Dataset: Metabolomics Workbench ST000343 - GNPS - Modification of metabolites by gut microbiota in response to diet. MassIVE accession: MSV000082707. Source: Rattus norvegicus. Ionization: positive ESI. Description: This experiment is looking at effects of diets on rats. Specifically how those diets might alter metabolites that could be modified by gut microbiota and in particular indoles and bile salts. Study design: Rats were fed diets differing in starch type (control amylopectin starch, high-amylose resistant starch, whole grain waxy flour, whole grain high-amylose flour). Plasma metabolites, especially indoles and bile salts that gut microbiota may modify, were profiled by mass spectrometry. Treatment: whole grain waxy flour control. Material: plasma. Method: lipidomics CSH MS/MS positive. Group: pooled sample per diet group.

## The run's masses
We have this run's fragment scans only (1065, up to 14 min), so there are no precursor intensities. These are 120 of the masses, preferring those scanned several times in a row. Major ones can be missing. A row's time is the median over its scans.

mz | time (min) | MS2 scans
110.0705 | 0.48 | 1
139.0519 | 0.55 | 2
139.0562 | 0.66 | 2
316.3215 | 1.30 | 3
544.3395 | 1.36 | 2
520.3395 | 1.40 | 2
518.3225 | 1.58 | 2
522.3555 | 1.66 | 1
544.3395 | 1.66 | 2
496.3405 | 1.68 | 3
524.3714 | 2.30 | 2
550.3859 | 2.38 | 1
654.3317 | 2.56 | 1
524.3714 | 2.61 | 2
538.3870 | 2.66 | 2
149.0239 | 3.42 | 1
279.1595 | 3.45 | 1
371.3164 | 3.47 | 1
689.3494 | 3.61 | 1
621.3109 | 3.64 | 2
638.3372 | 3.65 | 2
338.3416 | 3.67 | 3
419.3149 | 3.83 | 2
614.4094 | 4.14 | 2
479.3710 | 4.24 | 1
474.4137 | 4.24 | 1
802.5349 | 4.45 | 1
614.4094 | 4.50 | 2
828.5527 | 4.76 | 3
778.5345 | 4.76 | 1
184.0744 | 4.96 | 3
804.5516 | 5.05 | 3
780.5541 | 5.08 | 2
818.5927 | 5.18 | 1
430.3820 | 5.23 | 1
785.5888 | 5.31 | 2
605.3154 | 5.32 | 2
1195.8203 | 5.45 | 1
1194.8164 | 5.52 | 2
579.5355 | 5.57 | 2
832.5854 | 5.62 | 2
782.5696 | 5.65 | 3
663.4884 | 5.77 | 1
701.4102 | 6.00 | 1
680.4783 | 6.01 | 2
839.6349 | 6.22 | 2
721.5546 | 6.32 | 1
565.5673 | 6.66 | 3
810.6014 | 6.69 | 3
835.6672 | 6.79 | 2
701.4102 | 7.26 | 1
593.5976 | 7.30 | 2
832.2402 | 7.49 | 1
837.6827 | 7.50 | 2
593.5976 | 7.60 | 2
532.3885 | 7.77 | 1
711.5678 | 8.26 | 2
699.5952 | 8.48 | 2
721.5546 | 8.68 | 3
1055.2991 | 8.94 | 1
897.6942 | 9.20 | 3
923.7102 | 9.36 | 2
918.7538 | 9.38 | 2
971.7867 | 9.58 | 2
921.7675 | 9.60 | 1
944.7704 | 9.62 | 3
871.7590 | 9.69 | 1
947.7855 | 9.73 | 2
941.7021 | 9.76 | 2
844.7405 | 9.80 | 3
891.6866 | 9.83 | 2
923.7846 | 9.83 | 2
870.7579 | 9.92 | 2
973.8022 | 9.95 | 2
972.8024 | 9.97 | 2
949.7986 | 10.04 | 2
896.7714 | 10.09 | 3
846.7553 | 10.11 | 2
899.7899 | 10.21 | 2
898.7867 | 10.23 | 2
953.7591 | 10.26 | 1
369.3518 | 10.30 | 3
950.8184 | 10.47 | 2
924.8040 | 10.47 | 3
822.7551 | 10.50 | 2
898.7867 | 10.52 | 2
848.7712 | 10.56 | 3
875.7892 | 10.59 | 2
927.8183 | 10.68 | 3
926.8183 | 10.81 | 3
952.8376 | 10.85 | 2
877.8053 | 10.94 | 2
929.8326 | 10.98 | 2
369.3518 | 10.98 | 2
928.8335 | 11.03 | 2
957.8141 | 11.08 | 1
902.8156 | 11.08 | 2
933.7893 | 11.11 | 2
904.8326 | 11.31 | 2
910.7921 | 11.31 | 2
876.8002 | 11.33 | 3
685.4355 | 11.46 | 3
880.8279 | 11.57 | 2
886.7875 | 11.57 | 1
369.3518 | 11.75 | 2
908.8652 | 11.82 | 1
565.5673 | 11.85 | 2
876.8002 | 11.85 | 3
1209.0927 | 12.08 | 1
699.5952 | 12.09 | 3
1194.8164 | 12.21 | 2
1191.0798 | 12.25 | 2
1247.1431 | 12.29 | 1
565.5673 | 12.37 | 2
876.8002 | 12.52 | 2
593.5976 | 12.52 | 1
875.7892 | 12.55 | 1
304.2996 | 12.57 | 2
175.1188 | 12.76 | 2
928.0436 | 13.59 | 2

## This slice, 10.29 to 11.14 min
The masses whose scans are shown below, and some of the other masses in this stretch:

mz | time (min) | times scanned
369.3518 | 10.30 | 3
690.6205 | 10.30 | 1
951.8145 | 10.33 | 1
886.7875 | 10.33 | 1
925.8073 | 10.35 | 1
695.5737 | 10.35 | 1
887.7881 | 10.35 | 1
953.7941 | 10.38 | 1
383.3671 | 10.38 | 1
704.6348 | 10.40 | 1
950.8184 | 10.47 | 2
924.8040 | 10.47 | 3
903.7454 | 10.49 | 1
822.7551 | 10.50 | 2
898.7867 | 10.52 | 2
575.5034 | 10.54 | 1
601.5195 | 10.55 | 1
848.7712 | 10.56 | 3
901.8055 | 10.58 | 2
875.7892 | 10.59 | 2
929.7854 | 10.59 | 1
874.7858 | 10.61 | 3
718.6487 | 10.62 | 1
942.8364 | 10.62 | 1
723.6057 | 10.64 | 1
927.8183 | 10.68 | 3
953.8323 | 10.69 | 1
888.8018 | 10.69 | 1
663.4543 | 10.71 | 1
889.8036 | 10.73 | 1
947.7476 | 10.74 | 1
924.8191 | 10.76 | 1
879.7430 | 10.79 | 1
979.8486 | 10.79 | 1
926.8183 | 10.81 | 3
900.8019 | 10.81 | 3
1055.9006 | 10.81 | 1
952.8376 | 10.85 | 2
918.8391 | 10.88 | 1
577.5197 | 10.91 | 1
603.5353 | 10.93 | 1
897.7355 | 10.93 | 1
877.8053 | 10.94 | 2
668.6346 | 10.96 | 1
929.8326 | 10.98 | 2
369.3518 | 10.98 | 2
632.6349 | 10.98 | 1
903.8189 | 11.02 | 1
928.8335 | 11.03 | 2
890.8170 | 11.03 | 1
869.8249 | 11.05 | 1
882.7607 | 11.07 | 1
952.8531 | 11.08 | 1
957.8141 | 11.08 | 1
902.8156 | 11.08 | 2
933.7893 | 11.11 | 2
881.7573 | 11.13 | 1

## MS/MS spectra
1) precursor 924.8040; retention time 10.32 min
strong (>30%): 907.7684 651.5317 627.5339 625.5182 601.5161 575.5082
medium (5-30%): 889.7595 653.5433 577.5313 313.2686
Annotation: The ion is C59H106NO6+.
Peak formulas, by exact mass: 889.7595: C59H101O5+ loss of H2O + NH3; 651.5317: C43H71O4+; 627.5339: C41H71O4+; 625.5182: C41H69O4+; 601.5161: C39H69O4+; 577.5313: C41H69O+

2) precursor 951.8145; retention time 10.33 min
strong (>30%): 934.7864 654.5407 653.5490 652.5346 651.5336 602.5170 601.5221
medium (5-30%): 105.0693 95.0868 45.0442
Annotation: Neutral losses: NH3 to 934.7864. No formula scored well. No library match.

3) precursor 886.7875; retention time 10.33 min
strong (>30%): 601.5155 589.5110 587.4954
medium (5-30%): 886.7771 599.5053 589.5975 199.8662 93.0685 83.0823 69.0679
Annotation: The ion is C56H104NO6+.

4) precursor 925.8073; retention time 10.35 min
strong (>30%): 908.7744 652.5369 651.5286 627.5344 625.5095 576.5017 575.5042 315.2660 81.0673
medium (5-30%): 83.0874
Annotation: The ion is C59H106NO6+. The selected precursor is its M+1 isotope peak.

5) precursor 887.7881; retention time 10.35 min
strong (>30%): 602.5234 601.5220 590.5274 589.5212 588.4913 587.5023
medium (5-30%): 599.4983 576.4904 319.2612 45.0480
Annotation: Ion formula probably C56H104NO6+. The selected precursor is its M+1 isotope peak.

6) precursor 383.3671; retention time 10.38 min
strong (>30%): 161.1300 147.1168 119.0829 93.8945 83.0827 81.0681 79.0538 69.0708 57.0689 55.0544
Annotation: Ion formula probably C28H47+. May be an in-source fragment. Much of the strong signal is not assigned to this ion.

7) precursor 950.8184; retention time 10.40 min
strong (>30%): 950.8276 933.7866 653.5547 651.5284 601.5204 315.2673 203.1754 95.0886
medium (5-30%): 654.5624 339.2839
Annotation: The ion is C61H108NO6+.

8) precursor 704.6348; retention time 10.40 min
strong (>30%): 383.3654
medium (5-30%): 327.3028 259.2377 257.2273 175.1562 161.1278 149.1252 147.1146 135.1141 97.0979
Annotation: [M+NH4]+ of C48H78O2; probably SE 28:1/20:4, CCC=CCC=CCC=CCC=CCCCCCCC(=O)OC1CCC2(C)C(=CCC3C2CCC2(C)C(C(C)CCC(C)C(C)C)CCC32)C1 or a near isomer. Class: Steroids and steroid derivatives.
Peak formulas, by exact mass: 383.3654: C28H47+; 327.3028: C24H39+
Candidates for C48H78O2 [M+NH4]+, with the chance of each: SE 28:1/20:4, CCC=CCC=CCC=CCC=CCCCCCCC(=O)OC1CCC2(C)C(=CCC3C2CCC2(C)C(C(C)CCC(C)C(C)C)CCC32)C1, p=23%; CCCCCC=CCC=CCC=CCCCCCCC(=O)OC1CCC2(C)C(=CCC3C2CCC2(C)C(C(C)C=CC(C)C(C)C)CCC32)C1, p=21%; CCC=CCC=CCC=CCC=CCCCCCC(=O)OC1CCC2(C)C(=CCC3C2CCC2(C)C(C(C)CCC(CC)C(C)C)CCC32)C1, p=8%; CCC=CCC=CCC=CCCCCCCCCC(=O)OC1CCC2(C)C(=CCC3C2CCC2(C)C(C(C)C=CC(CC)C(C)C)CCC32)C1, p=7%; none of these, p=41%

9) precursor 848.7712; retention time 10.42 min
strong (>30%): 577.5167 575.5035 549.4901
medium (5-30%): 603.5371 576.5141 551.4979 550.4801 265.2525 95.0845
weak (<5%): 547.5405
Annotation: [M+NH4]+ of TG 50:2, C53H98O6 (rule-based lipid annotation). Sum composition; the individual chains are not resolved.
Peak formulas, by exact mass: 577.5167: C37H69O4+; 575.5035: C37H67O4+; 550.4801: C34H64NO4+; 265.2525: C18H33O+; 95.0845: C7H11+

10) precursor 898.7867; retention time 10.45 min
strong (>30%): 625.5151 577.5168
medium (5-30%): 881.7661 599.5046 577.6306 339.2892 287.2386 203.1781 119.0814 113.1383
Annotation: Lipid: TG 54:5 (C57H100O6, [M+NH4]+).
Peak formulas, by exact mass: 625.5151: C41H69O4+; 577.5168: C37H69O4+; 339.2892: C21H39O3+; 203.1781: C15H23+

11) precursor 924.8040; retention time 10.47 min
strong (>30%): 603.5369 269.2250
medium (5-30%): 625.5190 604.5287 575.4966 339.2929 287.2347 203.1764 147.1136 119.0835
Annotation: The ion is C59H106NO6+. Class: Glycerolipids.
Peak formulas, by exact mass: 625.5190: C41H69O4+; 604.5287: C38H70NO4+; 603.5369: C42H69NO+•; 269.2250: C20H29+

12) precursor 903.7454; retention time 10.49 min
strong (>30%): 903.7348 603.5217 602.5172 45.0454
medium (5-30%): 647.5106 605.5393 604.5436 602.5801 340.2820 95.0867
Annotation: Comes out with scan 10, and together they fit one molecule, C57H100O6, as [M+NH4]+ there and [M+Na]+ here. So this ion is probably C57H100NaO6+.

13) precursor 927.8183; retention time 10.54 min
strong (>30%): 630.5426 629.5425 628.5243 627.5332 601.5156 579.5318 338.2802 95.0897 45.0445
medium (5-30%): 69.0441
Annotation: Ion formula probably C59H108NO6+. The selected precursor is its M+1 isotope peak.

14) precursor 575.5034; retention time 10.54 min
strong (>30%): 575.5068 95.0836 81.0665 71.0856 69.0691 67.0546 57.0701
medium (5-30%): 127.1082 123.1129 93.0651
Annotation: No formula scored well. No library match.

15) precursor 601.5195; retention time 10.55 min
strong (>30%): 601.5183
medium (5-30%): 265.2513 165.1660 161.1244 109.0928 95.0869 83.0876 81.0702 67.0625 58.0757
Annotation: Ion formula probably C39H69O4+.

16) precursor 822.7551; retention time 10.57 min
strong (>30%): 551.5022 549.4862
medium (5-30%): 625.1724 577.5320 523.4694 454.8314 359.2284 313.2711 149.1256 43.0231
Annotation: [M+NH4]+ of TG 48:1, C51H96O6 (rule-based lipid annotation).
Peak formulas, by exact mass: 551.5022: C35H67O4+; 549.4862: C35H65O4+; 523.4694: C33H63O4+

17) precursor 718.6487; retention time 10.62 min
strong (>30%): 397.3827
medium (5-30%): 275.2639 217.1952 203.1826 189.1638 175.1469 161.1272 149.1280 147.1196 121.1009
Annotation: Ion C49H84NO2+, likely [M+NH4]+ of C49H80O2; structure open.
Peak formulas, by exact mass: 397.3827: C29H49+; 217.1952: C16H25+; 189.1638: C14H21+; 175.1469: C13H19+; 121.1009: C9H13+

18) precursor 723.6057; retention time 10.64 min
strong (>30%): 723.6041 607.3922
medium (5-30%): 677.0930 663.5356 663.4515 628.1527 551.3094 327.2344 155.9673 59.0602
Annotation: Elutes with scan 17, and together they fit one molecule, C49H80O2, as [M+NH4]+ there and [M+Na]+ here. So this ion is probably C49H80NaO2+.

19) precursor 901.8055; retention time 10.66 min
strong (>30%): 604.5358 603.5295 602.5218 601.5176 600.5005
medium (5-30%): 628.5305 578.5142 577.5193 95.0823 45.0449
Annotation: The ion is C57H106NO6+. The selected precursor is its M+1 isotope peak.

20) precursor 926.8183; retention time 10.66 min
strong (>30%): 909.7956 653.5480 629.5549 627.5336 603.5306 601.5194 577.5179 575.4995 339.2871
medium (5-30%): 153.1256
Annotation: The ion is C59H108NO6+. Class: Glycerolipids.
Peak formulas, by exact mass: 653.5480: C43H73O4+; 627.5336: C41H71O4+; 603.5306: C39H71O4+; 601.5194: C39H69O4+; 577.5179: C37H69O4+; 575.4995: C37H67O4+; 339.2871: C21H39O3+

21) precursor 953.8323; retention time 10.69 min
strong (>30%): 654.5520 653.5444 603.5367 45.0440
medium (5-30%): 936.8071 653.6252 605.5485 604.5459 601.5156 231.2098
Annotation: Ion formula probably C61H110NO6+. The selected precursor is its M+1 isotope peak.

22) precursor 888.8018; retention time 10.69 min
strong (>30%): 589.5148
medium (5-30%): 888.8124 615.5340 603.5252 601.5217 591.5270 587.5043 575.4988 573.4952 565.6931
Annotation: The ion is C56H106NO6+.

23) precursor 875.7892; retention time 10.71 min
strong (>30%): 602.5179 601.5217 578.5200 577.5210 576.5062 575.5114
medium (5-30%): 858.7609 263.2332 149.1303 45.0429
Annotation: Ion formula probably C55H104NO6+. The selected precursor is its M+1 isotope peak.

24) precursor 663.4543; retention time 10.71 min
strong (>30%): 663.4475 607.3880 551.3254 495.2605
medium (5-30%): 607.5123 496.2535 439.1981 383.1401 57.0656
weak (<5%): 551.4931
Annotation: The ion is C42H64O4P+. This scan alone may not settle the call.
Peak formulas, by exact mass: 663.4475: C42H64O4P+ precursor; 607.3880: C38H56O4P+ loss of C4H8; 551.3254: C34H48O4P+ loss of C8H16; 383.1401: C22H24O4P+

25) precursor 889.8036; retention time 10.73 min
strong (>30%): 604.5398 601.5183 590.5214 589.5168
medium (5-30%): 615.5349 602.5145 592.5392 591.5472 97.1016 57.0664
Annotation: Ion formula probably C56H106NO6+.

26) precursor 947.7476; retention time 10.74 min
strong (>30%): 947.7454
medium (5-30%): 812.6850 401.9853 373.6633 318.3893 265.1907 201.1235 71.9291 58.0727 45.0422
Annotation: The ion is C59H104KO6+. This ion alone may not settle the call.

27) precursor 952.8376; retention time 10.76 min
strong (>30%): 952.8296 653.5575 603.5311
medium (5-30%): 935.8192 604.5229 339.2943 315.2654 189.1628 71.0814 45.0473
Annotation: The ion is C61H110NO6+. Class: Glycerolipids. This scan alone may not settle the call.
Peak formulas, by exact mass: 952.8296: C61H110NO6+ precursor; 603.5311: C39H71O4+; 189.1628: C14H21+

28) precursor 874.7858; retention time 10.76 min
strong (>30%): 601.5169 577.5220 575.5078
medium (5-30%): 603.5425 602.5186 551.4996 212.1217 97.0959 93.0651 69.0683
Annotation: [M+NH4]+ of TG 52:3, C55H100O6 (rule-based lipid annotation). Sum composition; the individual chains are not resolved.
Peak formulas, by exact mass: 601.5169: C39H69O4+; 551.4996: C35H67O4+

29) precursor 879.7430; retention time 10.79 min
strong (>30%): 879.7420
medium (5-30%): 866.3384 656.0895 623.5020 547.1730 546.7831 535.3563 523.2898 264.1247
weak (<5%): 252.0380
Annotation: The ion is C55H100NaO6+. This ion alone may not settle the call.

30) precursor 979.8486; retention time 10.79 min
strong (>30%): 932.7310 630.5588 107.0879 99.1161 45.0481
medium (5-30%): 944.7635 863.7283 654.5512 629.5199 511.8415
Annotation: Ion formula probably C67H111O4+. Much of the strong signal is not assigned to this ion.

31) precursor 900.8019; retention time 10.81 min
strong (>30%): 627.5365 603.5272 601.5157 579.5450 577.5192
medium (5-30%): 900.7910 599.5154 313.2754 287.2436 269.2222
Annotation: The ion is C57H106NO6+. Class: Glycerolipids.
Peak formulas, by exact mass: 900.7910: C57H106NO6+ precursor; 601.5157: C39H69O4+; 577.5192: C37H69O4+; 313.2754: C22H35N+•

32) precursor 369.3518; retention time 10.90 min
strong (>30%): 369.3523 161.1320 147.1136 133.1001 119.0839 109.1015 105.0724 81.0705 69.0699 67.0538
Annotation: No formula scored well. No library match.

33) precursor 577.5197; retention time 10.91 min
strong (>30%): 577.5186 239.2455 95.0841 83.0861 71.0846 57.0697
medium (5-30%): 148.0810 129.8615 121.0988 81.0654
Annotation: The ion is C37H69O4+.

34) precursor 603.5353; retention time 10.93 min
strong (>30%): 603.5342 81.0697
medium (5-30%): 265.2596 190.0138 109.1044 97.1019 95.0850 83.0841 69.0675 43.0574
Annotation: The ion is C39H71O4+.

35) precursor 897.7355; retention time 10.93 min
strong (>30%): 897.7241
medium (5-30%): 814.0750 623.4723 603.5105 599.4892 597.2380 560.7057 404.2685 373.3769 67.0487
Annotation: Ion formula probably C55H102KO6+. This ion alone may not settle the call.

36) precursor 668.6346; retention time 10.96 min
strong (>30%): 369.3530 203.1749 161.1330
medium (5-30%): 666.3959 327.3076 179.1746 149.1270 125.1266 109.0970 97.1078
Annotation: CE 18:1, C45H78O2, [M+NH4]+; cholesteryl ester by its class-specific fragments.
Peak formulas, by exact mass: 161.1330: C12H17+

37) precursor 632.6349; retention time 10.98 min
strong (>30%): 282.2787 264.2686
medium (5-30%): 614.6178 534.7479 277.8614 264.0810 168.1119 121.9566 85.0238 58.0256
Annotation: Lipid: Cer 18:1;O2/24:0 (C42H83NO3, [M+H-H2O]+).
Peak formulas, by exact mass: 282.2787: C18H36NO+; 264.2686: C18H34N+

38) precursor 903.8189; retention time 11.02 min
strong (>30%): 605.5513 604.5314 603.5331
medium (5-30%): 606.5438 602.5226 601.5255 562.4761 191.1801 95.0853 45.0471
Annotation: The ion is C57H108NO6+. The selected precursor is its M+1 isotope peak.

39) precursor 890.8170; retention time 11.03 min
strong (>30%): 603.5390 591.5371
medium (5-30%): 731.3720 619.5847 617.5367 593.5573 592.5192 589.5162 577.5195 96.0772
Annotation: The ion is C56H108NO6+.

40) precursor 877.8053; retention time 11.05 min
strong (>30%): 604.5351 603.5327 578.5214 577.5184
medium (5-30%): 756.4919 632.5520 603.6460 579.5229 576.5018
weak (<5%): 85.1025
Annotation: Ion formula probably C55H106NO6+.

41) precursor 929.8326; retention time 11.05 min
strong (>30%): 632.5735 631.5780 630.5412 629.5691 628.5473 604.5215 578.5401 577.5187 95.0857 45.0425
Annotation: Ion formula probably C59H110NO6+. The selected precursor is its M+1 isotope peak.

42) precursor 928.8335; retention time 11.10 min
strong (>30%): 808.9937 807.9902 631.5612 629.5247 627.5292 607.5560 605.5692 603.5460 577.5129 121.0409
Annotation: The ion is C59H110NO6+. Much of the strong signal is not assigned to this ion.

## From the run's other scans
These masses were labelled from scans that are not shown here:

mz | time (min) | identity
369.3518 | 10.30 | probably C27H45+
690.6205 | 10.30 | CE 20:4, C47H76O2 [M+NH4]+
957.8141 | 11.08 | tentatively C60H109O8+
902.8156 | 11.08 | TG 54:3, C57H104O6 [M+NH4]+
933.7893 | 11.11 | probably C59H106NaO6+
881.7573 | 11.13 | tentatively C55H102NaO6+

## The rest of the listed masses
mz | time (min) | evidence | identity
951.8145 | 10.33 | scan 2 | not assigned
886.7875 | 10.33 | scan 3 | probably C56H104NO6+
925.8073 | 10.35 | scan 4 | perhaps an isotope peak of C59H106NO6+
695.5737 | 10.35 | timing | probably [M+Na]+ of the molecule that gives 690.6205 (CE 20:4)
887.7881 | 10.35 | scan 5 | perhaps an isotope peak of C56H104NO6+
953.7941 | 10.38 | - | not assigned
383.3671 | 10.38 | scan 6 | tentatively C28H47+ (the spectrum may be mixed)
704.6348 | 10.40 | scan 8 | likely SE 28:1/20:4 or an isomer, C48H78O2 [M+NH4]+
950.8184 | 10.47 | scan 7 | probably C61H108NO6+
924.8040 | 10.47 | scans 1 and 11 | C59H106NO6+
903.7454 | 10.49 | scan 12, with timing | probably [M+Na]+ of the molecule that gives 898.7867 (TG 54:5)
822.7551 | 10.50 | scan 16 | TG 48:1, C51H96O6 [M+NH4]+
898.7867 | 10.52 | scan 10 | TG 54:5, C57H100O6 [M+NH4]+
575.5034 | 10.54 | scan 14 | not assigned
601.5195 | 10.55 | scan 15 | tentatively C39H69O4+
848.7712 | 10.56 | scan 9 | TG 50:2, C53H98O6 [M+NH4]+
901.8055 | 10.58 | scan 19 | perhaps an isotope peak of C57H106NO6+
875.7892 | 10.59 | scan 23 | perhaps an isotope peak of C55H104NO6+
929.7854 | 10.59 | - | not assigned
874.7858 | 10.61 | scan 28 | TG 52:3, C55H100O6 [M+NH4]+
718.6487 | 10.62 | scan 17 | probably C49H80O2 [M+NH4]+
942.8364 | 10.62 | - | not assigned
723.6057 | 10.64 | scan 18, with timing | probably [M+Na]+ of the molecule that gives 718.6487 (C49H80O2)
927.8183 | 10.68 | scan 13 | perhaps an isotope peak of C59H108NO6+
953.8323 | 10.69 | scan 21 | perhaps an isotope peak of C61H110NO6+
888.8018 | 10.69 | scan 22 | probably C56H106NO6+
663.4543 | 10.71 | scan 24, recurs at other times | probably C42H64O4P+ (perhaps background, or a peak's tail)
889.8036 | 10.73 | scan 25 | perhaps an isotope peak of C56H106NO6+
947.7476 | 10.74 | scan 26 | probably C59H104KO6+
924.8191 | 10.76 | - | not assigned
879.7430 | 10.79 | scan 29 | probably C55H100NaO6+
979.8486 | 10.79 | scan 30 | tentatively C67H111O4+ (the spectrum may be mixed)
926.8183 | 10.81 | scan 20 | C59H108NO6+
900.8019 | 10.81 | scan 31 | C57H106NO6+
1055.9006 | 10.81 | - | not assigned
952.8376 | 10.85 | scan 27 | probably C61H110NO6+
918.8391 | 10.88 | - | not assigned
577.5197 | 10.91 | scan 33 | probably C37H69O4+
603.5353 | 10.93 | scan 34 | probably C39H71O4+
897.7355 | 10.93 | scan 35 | tentatively C55H102KO6+
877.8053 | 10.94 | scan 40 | perhaps an isotope peak of C55H106NO6+
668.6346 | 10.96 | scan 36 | CE 18:1, C45H78O2 [M+NH4]+
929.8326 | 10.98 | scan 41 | perhaps an isotope peak of C59H110NO6+
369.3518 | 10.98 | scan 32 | not assigned
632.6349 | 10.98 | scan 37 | Cer 18:1;O2/24:0, C42H83NO3 [M+H-H2O]+
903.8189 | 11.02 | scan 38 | perhaps an isotope peak of C57H108NO6+
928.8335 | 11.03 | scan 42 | probably C59H110NO6+ (the spectrum may be mixed)
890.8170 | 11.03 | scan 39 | probably C56H108NO6+
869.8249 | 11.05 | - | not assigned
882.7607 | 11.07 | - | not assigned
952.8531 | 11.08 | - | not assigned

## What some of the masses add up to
- At 10.30 min, 2 masses probably come from one molecule, CE 20:4 (C47H76O2): 690.6205 [M+NH4]+ and 695.5737 [M+Na]+.
- At 10.52 min, 2 masses probably come from one molecule, TG 54:5 (C57H100O6): 898.7867 [M+NH4]+ and 903.7454 [M+Na]+.
- At 10.62 min, 2 masses probably come from one molecule, C49H80O2: 718.6487 [M+NH4]+ and 723.6057 [M+Na]+.